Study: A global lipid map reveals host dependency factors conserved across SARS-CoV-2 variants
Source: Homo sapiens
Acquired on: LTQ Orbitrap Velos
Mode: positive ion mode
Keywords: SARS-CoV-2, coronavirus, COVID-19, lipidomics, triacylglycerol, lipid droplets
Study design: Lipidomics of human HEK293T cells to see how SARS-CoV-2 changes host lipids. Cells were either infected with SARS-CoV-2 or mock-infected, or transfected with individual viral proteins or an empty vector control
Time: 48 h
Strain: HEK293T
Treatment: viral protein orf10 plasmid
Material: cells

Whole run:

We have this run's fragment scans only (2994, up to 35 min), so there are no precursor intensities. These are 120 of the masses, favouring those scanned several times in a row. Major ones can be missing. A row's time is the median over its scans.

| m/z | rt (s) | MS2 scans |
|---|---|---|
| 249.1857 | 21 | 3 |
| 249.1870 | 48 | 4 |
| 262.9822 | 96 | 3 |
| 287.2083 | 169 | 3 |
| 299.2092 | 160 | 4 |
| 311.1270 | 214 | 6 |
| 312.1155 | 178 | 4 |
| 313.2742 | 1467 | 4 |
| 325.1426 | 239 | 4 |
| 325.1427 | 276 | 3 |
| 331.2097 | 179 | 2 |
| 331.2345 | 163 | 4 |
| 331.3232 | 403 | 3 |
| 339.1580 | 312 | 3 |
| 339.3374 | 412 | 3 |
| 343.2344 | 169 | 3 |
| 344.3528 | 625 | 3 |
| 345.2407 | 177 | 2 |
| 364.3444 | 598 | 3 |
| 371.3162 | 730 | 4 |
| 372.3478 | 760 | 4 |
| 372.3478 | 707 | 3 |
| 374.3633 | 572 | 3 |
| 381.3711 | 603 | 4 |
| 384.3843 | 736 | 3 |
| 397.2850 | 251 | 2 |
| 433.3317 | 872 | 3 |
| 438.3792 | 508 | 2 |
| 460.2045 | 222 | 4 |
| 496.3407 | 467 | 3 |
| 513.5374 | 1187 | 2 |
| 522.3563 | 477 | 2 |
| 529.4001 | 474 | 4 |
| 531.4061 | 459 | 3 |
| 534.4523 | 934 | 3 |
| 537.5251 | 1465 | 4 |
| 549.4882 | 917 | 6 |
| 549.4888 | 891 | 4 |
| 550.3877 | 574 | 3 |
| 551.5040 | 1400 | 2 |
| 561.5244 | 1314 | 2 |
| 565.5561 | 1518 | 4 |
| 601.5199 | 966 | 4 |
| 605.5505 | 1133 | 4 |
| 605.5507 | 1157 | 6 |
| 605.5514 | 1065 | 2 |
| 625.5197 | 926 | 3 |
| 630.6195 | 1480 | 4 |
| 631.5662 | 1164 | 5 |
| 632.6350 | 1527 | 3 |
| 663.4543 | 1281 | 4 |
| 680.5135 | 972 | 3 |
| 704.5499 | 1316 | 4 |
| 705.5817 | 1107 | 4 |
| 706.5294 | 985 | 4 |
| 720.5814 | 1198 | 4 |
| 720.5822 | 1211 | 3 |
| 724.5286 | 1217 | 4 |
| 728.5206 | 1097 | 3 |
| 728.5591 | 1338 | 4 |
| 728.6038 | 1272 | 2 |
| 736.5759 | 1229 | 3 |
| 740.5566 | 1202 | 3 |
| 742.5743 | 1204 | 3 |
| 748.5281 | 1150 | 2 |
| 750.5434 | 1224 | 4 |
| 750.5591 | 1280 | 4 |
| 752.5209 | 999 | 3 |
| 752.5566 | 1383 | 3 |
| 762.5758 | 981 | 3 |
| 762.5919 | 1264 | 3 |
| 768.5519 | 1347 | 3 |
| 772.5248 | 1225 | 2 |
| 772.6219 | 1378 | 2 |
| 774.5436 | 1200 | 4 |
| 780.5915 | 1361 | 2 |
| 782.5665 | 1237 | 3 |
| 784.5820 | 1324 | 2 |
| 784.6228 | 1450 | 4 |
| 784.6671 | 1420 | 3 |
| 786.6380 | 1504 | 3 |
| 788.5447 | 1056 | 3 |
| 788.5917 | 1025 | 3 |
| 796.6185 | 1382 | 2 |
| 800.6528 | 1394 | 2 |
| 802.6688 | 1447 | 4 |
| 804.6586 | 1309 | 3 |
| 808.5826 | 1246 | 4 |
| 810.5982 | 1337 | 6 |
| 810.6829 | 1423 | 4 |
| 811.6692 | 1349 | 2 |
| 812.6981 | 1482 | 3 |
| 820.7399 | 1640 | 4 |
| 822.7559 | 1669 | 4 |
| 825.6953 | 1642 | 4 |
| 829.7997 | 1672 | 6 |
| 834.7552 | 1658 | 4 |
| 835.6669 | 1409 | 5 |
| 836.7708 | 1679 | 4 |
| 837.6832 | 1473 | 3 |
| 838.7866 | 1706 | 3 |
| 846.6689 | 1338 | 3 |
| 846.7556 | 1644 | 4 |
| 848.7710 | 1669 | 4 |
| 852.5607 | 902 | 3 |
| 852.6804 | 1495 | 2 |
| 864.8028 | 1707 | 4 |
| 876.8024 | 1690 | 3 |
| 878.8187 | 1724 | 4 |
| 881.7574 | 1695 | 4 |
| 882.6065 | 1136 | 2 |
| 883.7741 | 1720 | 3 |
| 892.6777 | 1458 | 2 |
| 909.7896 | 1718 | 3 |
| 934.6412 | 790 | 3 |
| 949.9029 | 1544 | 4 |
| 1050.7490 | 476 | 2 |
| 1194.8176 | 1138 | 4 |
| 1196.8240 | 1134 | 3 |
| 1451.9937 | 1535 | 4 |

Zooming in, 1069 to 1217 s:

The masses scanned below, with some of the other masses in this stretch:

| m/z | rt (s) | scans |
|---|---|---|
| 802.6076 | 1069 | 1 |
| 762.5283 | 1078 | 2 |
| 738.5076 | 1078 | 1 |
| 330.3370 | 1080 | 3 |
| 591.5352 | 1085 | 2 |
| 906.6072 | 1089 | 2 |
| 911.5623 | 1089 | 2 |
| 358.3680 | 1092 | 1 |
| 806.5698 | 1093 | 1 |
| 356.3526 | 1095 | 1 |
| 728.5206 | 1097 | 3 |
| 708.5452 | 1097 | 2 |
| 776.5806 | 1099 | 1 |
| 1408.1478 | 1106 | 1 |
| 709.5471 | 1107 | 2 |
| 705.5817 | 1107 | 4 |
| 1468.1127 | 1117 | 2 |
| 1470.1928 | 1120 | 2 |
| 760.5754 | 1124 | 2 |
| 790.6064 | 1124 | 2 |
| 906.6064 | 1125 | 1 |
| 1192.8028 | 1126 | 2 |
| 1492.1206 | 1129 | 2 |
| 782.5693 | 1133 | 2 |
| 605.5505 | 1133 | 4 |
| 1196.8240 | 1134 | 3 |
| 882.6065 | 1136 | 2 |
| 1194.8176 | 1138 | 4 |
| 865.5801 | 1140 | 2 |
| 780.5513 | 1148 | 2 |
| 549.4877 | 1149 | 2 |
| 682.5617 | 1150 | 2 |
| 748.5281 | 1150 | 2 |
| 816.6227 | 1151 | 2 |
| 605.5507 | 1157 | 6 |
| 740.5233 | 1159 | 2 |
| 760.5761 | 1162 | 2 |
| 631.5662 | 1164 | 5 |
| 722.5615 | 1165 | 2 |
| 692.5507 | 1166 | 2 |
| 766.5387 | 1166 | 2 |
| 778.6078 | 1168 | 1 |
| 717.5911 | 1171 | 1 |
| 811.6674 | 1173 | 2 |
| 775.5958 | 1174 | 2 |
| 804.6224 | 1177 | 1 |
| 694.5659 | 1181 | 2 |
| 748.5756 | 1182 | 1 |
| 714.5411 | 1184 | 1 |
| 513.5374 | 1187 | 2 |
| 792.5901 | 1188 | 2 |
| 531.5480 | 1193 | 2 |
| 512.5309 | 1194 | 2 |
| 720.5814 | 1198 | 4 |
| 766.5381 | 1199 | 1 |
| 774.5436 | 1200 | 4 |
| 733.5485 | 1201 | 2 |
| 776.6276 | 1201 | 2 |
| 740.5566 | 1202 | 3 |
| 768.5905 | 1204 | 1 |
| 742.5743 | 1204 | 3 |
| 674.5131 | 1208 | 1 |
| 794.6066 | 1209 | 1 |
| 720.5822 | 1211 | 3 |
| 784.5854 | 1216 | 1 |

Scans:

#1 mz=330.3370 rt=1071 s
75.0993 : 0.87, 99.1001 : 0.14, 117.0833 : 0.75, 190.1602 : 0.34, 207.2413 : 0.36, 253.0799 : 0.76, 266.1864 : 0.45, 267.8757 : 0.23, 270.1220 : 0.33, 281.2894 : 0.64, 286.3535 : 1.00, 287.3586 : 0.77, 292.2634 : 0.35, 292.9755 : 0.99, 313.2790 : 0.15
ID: Ion formula probably C20H44NO2+. Much of the strong signal is not assigned to this ion.

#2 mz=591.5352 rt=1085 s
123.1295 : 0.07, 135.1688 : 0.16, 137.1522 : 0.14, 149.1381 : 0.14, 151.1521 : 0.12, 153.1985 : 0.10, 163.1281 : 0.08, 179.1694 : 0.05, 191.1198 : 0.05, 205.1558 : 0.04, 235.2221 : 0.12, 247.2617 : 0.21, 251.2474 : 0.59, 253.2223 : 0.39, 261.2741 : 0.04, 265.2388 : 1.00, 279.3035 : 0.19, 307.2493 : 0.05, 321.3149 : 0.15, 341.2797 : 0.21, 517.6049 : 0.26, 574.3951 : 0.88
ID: Ion formula probably C38H71O4+. Much of the strong signal is not assigned to this ion.

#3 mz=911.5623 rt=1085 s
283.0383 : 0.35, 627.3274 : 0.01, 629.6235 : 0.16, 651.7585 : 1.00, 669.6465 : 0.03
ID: Ion formula probably C47H85NaO13P+. A better scan would help confirm this. Much of the strong signal is not assigned to this ion.

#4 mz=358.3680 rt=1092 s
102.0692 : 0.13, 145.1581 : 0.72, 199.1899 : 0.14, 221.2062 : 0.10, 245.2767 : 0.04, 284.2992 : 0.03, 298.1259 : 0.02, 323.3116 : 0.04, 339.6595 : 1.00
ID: The ion is C22H48NO2+.

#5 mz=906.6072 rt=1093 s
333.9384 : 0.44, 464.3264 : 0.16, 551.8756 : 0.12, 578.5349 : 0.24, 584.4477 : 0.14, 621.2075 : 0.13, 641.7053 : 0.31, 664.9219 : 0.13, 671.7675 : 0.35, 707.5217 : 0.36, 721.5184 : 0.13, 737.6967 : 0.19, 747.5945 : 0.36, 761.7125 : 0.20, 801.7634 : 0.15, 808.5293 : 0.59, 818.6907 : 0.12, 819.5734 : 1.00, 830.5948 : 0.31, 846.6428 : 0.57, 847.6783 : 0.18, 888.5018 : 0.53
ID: Ion formula probably C47H89NO13P+.

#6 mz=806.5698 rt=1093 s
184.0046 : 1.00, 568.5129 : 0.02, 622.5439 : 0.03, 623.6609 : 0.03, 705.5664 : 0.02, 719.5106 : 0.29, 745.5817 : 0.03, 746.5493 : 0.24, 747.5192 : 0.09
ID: Ion formula probably C46H81NO8P+. A better scan would help confirm this.

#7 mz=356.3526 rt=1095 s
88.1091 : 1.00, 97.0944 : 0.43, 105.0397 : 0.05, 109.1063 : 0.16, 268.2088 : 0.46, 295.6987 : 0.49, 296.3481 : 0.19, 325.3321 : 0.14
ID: The ion is C22H46NO2+. Much of the strong signal is not assigned to this ion.

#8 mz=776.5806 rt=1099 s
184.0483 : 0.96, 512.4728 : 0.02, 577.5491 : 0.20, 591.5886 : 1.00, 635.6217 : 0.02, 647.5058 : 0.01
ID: Ion formula probably C42H83NO9P+. A better scan would help confirm this. Estimated probability 0.70.

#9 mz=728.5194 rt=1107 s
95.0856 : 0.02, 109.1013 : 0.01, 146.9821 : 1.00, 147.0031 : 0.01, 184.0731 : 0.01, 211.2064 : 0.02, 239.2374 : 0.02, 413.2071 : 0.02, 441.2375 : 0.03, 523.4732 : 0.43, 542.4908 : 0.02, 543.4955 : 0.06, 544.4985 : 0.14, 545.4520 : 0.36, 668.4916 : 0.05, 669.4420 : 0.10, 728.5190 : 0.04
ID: C38H76NNaO8P+; most likely C38H76NO8P as [M+Na]+. No structure assigned. Estimated probability 0.90. Likely class: Glycerophospholipids.
Peaks:
  m/z 728.5190 precursor
  m/z 523.4732 C33H63O4+
  m/z 146.9821 C2H5NaO4P+

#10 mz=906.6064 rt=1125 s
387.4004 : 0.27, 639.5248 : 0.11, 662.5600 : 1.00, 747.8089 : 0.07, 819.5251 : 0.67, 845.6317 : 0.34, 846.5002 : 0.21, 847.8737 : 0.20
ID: Ion formula probably C47H89NO13P+. Another ion of the same compound would help confirm this. Estimated probability 0.65.
Peaks:
  m/z 819.5251 C42H78NO12P+•
  m/z 387.4004 C28H51+

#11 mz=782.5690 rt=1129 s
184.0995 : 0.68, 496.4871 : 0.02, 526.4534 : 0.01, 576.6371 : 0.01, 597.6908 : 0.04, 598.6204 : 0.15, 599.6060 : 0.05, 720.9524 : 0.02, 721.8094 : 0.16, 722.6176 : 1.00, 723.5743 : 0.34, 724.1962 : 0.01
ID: Ion formula probably C44H81NO8P+. Much of the strong signal is not assigned to this ion.

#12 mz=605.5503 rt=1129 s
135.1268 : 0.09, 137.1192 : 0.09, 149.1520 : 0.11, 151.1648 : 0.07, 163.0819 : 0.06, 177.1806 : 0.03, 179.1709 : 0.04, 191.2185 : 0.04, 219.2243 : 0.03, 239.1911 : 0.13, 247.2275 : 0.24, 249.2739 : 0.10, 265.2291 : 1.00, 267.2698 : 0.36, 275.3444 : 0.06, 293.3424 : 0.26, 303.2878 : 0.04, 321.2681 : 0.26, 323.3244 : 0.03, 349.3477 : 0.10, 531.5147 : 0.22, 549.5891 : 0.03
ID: Ion formula probably C39H73O4+. A better scan would help confirm this. Much of the strong signal is not assigned to this ion.

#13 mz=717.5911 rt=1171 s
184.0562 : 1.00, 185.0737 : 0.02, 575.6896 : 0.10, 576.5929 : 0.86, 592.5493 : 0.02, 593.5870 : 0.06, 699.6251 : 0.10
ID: The ion is C40H82N2O6P+. A better scan would help confirm this. Much of the strong signal is not assigned to this ion.

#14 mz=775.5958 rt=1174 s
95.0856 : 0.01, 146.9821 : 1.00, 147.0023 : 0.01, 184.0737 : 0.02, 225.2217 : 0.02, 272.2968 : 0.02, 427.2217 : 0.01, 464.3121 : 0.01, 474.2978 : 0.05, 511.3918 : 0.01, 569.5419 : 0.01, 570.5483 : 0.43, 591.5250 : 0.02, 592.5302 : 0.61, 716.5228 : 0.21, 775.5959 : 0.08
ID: Ion formula probably C42H84N2O8P+. A better scan would help confirm this. Estimated probability 0.78.
Peaks:
  m/z 775.5959 precursor
  m/z 716.5228 C39H75NO8P+ (loss of C3H9N)
  m/z 592.5302 C37H70NO4+
  m/z 570.5483 C35H72NO4+
  m/z 474.2978 C24H45NO6P+

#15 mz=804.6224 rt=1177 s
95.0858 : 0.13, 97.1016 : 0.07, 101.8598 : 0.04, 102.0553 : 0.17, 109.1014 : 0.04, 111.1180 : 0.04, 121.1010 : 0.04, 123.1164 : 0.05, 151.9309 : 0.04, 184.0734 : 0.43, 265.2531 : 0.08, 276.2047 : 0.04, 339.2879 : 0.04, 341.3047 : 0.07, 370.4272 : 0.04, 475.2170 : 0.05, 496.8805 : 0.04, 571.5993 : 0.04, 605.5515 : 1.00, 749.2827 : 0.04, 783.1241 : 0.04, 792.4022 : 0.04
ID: Fragments with one fitting formula: 102.0553 C4H8NO2+, 97.1016 C7H13+, 95.0858 C7H11+. Formula: undetermined. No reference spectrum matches.

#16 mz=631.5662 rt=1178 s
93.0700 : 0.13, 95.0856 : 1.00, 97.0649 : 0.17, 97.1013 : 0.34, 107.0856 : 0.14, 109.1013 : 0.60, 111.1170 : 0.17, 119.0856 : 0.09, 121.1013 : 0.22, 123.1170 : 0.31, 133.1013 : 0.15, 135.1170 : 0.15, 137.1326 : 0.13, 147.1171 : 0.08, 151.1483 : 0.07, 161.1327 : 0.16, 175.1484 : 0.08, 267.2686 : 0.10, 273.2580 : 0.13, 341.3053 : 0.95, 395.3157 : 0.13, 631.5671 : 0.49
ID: C41H75O4+; most likely C41H76O5 as [M+H-H2O]+. No structure assigned. Estimated probability 0.91. Likely class: Glycerolipids.
Peaks:
  m/z 631.5671 precursor
  m/z 395.3157 C24H43O4+
  m/z 341.3053 C21H41O3+
  m/z 273.2580 C20H33+
  m/z 267.2686 C18H35O+
  m/z 175.1484 C13H19+
  m/z 161.1327 C12H17+
  m/z 151.1483 C11H19+
  m/z 147.1171 C11H15+
  m/z 137.1326 C10H17+
  m/z 135.1170 C10H15+
  m/z 133.1013 C10H13+
  m/z 123.1170 C9H15+
  m/z 121.1013 C9H13+
  m/z 119.0856 C9H11+
  m/z 111.1170 C8H15+
  m/z 109.1013 C8H13+
  m/z 107.0856 C8H11+
  m/z 97.1013 C7H13+
  m/z 97.0649 C6H9O+
  m/z 95.0856 C7H11+
  m/z 93.0700 C7H9+

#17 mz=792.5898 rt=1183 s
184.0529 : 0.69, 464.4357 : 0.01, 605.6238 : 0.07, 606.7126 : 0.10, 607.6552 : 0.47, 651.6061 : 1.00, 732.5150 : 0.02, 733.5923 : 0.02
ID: Ion formula probably C46H83NO7P+. A better scan would help confirm this.

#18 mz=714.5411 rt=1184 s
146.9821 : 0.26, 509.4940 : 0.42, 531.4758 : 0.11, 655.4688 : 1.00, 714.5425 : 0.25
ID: Likely the lipid PC O-30:0 (C38H78NO7P, [M+Na]+). Estimated probability 0.89.
Peaks:
  m/z 714.5425 precursor
  m/z 655.4688 C35H69NaO7P+ (loss of C3H9N)
  m/z 531.4758 C33H64NaO3+
  m/z 509.4940 C33H65O3+
  m/z 146.9821 C2H5NaO4P+

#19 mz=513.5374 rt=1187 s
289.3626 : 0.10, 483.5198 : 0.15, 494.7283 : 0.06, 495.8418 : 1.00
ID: Reads as inorganic or metal-containing ion. Estimated probability 0.65.

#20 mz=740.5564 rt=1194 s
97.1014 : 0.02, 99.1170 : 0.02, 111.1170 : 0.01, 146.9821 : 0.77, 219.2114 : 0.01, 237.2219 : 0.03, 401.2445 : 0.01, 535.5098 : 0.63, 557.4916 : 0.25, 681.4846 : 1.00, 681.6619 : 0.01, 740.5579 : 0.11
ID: Tentatively the lipid PC O-32:1 (C40H80NO7P, [M+Na]+). Estimated probability 0.55.
Peaks:
  m/z 740.5579 precursor
  m/z 681.4846 C37H71NaO7P+ (loss of C3H9N)
  m/z 557.4916 C35H66NaO3+
  m/z 535.5098 C35H67O3+
  m/z 146.9821 C2H5NaO4P+

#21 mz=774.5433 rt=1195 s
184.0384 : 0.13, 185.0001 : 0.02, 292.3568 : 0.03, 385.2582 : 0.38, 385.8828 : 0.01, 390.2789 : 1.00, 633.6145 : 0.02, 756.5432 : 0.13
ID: Ion formula probably C45H77NO7P+. Estimated probability 0.72.
Peaks:
  m/z 390.2789 C27H36NO+

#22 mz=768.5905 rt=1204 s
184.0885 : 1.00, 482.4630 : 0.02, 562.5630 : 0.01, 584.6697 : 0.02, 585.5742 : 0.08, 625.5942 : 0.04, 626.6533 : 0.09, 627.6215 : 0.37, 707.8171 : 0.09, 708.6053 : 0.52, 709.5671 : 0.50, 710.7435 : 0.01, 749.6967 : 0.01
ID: Ion formula probably C44H83NO7P+. A better scan would help confirm this. Estimated probability 0.77.

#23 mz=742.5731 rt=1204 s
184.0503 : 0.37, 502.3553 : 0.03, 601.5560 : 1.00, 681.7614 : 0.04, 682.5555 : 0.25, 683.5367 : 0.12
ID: Ion formula probably C42H81NO7P+.
Peaks:
  m/z 683.5367 C40H76O6P+ (loss of C2H5NO)
  m/z 682.5555 C40H77NO5P+ (loss of C2H4O2)
  m/z 601.5560 C40H73O3+

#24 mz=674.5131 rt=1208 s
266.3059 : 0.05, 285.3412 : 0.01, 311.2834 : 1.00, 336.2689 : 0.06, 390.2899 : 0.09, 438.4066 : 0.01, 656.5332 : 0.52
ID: Ion formula probably C37H73NO7P+. Estimated probability 0.73. Likely class: Glycerophospholipids. A better scan would help confirm this.
Peaks:
  m/z 336.2689 C24H34N+

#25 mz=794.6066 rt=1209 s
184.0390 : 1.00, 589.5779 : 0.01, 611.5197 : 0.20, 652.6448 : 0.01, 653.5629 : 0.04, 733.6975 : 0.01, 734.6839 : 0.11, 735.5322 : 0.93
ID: Tentatively the lipid PC 38:3 (C46H86NO8P, [M+H-H2O]+). A better scan would help confirm this. Estimated probability 0.67.
Peaks:
  m/z 735.5322 C43H76O7P+ (loss of C3H9N)
  m/z 611.5197 C44H67O+
  m/z 184.0390 C11H6NO2+

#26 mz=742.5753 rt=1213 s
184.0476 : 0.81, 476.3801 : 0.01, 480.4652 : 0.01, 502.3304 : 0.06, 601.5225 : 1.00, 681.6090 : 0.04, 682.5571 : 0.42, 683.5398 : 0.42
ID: Ion formula probably C42H81NO7P+. A better scan would help confirm this.

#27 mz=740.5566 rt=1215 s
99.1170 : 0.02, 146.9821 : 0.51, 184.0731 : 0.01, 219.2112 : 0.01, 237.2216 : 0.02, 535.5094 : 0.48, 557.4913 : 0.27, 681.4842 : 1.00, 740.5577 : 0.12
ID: Tentatively the lipid PC O-32:1 (C40H80NO7P, [M+Na]+). Estimated probability 0.55.
Peaks:
  m/z 740.5577 precursor
  m/z 681.4842 C37H71NaO7P+ (loss of C3H9N)
  m/z 557.4913 C35H66NaO3+
  m/z 535.5094 C35H67O3+
  m/z 146.9821 C2H5NaO4P+

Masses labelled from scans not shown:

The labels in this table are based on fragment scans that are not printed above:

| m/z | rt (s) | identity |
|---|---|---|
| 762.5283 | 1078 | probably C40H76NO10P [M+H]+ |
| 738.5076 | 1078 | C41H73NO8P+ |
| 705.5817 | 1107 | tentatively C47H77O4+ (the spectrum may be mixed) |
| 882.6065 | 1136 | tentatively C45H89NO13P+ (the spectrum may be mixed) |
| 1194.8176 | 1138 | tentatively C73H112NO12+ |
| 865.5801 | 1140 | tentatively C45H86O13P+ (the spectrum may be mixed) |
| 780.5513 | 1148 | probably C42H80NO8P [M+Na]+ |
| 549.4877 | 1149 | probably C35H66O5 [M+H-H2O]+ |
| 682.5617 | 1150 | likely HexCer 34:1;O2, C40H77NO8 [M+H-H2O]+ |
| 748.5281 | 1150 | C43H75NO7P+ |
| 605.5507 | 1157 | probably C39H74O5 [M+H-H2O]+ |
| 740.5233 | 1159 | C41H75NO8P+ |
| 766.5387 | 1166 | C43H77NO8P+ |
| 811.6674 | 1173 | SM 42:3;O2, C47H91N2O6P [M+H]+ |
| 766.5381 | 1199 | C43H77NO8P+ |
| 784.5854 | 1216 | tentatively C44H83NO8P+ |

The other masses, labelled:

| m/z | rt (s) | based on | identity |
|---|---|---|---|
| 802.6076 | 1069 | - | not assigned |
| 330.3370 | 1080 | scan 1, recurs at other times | tentatively C20H44NO2+ (the spectrum may be mixed) (perhaps background, or a peak's tail) |
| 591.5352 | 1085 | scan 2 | tentatively C38H71O4+ (the spectrum may be mixed) |
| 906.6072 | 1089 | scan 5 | tentatively C47H89NO13P+ |
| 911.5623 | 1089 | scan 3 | tentatively C47H85NaO13P+ (the spectrum may be mixed) |
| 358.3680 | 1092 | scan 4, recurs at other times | probably C22H48NO2+ (perhaps background, or a peak's tail) |
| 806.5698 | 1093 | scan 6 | tentatively C46H81NO8P+ |
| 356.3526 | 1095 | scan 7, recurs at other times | probably C22H46NO2+ (the spectrum may be mixed) (perhaps background, or a peak's tail) |
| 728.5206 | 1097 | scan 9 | probably C38H76NO8P [M+Na]+ |
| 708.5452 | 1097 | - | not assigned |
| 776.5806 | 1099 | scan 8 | tentatively C42H83NO9P+ |
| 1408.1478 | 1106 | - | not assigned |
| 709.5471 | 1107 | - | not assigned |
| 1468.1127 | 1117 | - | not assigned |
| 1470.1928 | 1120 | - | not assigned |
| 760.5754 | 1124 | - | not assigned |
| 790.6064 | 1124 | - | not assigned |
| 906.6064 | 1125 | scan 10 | tentatively C47H89NO13P+ |
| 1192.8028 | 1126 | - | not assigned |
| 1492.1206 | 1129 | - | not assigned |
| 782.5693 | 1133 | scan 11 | tentatively C44H81NO8P+ (the spectrum may be mixed) |
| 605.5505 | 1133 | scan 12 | tentatively C39H73O4+ (the spectrum may be mixed) |
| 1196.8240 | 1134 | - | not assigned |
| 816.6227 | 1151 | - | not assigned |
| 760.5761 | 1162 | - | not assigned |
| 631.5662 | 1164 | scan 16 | probably C41H76O5 [M+H-H2O]+ |
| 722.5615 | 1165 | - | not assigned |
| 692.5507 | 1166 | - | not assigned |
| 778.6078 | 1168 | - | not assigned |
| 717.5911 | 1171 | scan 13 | probably C40H82N2O6P+ (the spectrum may be mixed) |
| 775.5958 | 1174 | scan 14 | tentatively C42H84N2O8P+ |
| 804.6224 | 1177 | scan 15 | not assigned |
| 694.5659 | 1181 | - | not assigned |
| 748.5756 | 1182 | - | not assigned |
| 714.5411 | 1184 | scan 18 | likely PC O-30:0, C38H78NO7P [M+Na]+ |
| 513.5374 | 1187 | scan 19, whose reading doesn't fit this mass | not assigned |
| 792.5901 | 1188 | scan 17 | tentatively C46H83NO7P+ |
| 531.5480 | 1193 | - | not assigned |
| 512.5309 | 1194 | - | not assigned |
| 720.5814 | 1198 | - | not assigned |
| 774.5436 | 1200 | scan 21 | tentatively C45H77NO7P+ |
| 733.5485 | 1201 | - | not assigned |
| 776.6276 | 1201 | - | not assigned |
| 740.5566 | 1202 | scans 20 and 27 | tentatively PC O-32:1, C40H80NO7P [M+Na]+ |
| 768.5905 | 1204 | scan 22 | tentatively C44H83NO7P+ |
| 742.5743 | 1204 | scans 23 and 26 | tentatively C42H81NO7P+ |
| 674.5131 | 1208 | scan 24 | tentatively C37H73NO7P+ |
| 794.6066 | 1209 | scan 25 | tentatively PC 38:3, C46H86NO8P [M+H-H2O]+ |
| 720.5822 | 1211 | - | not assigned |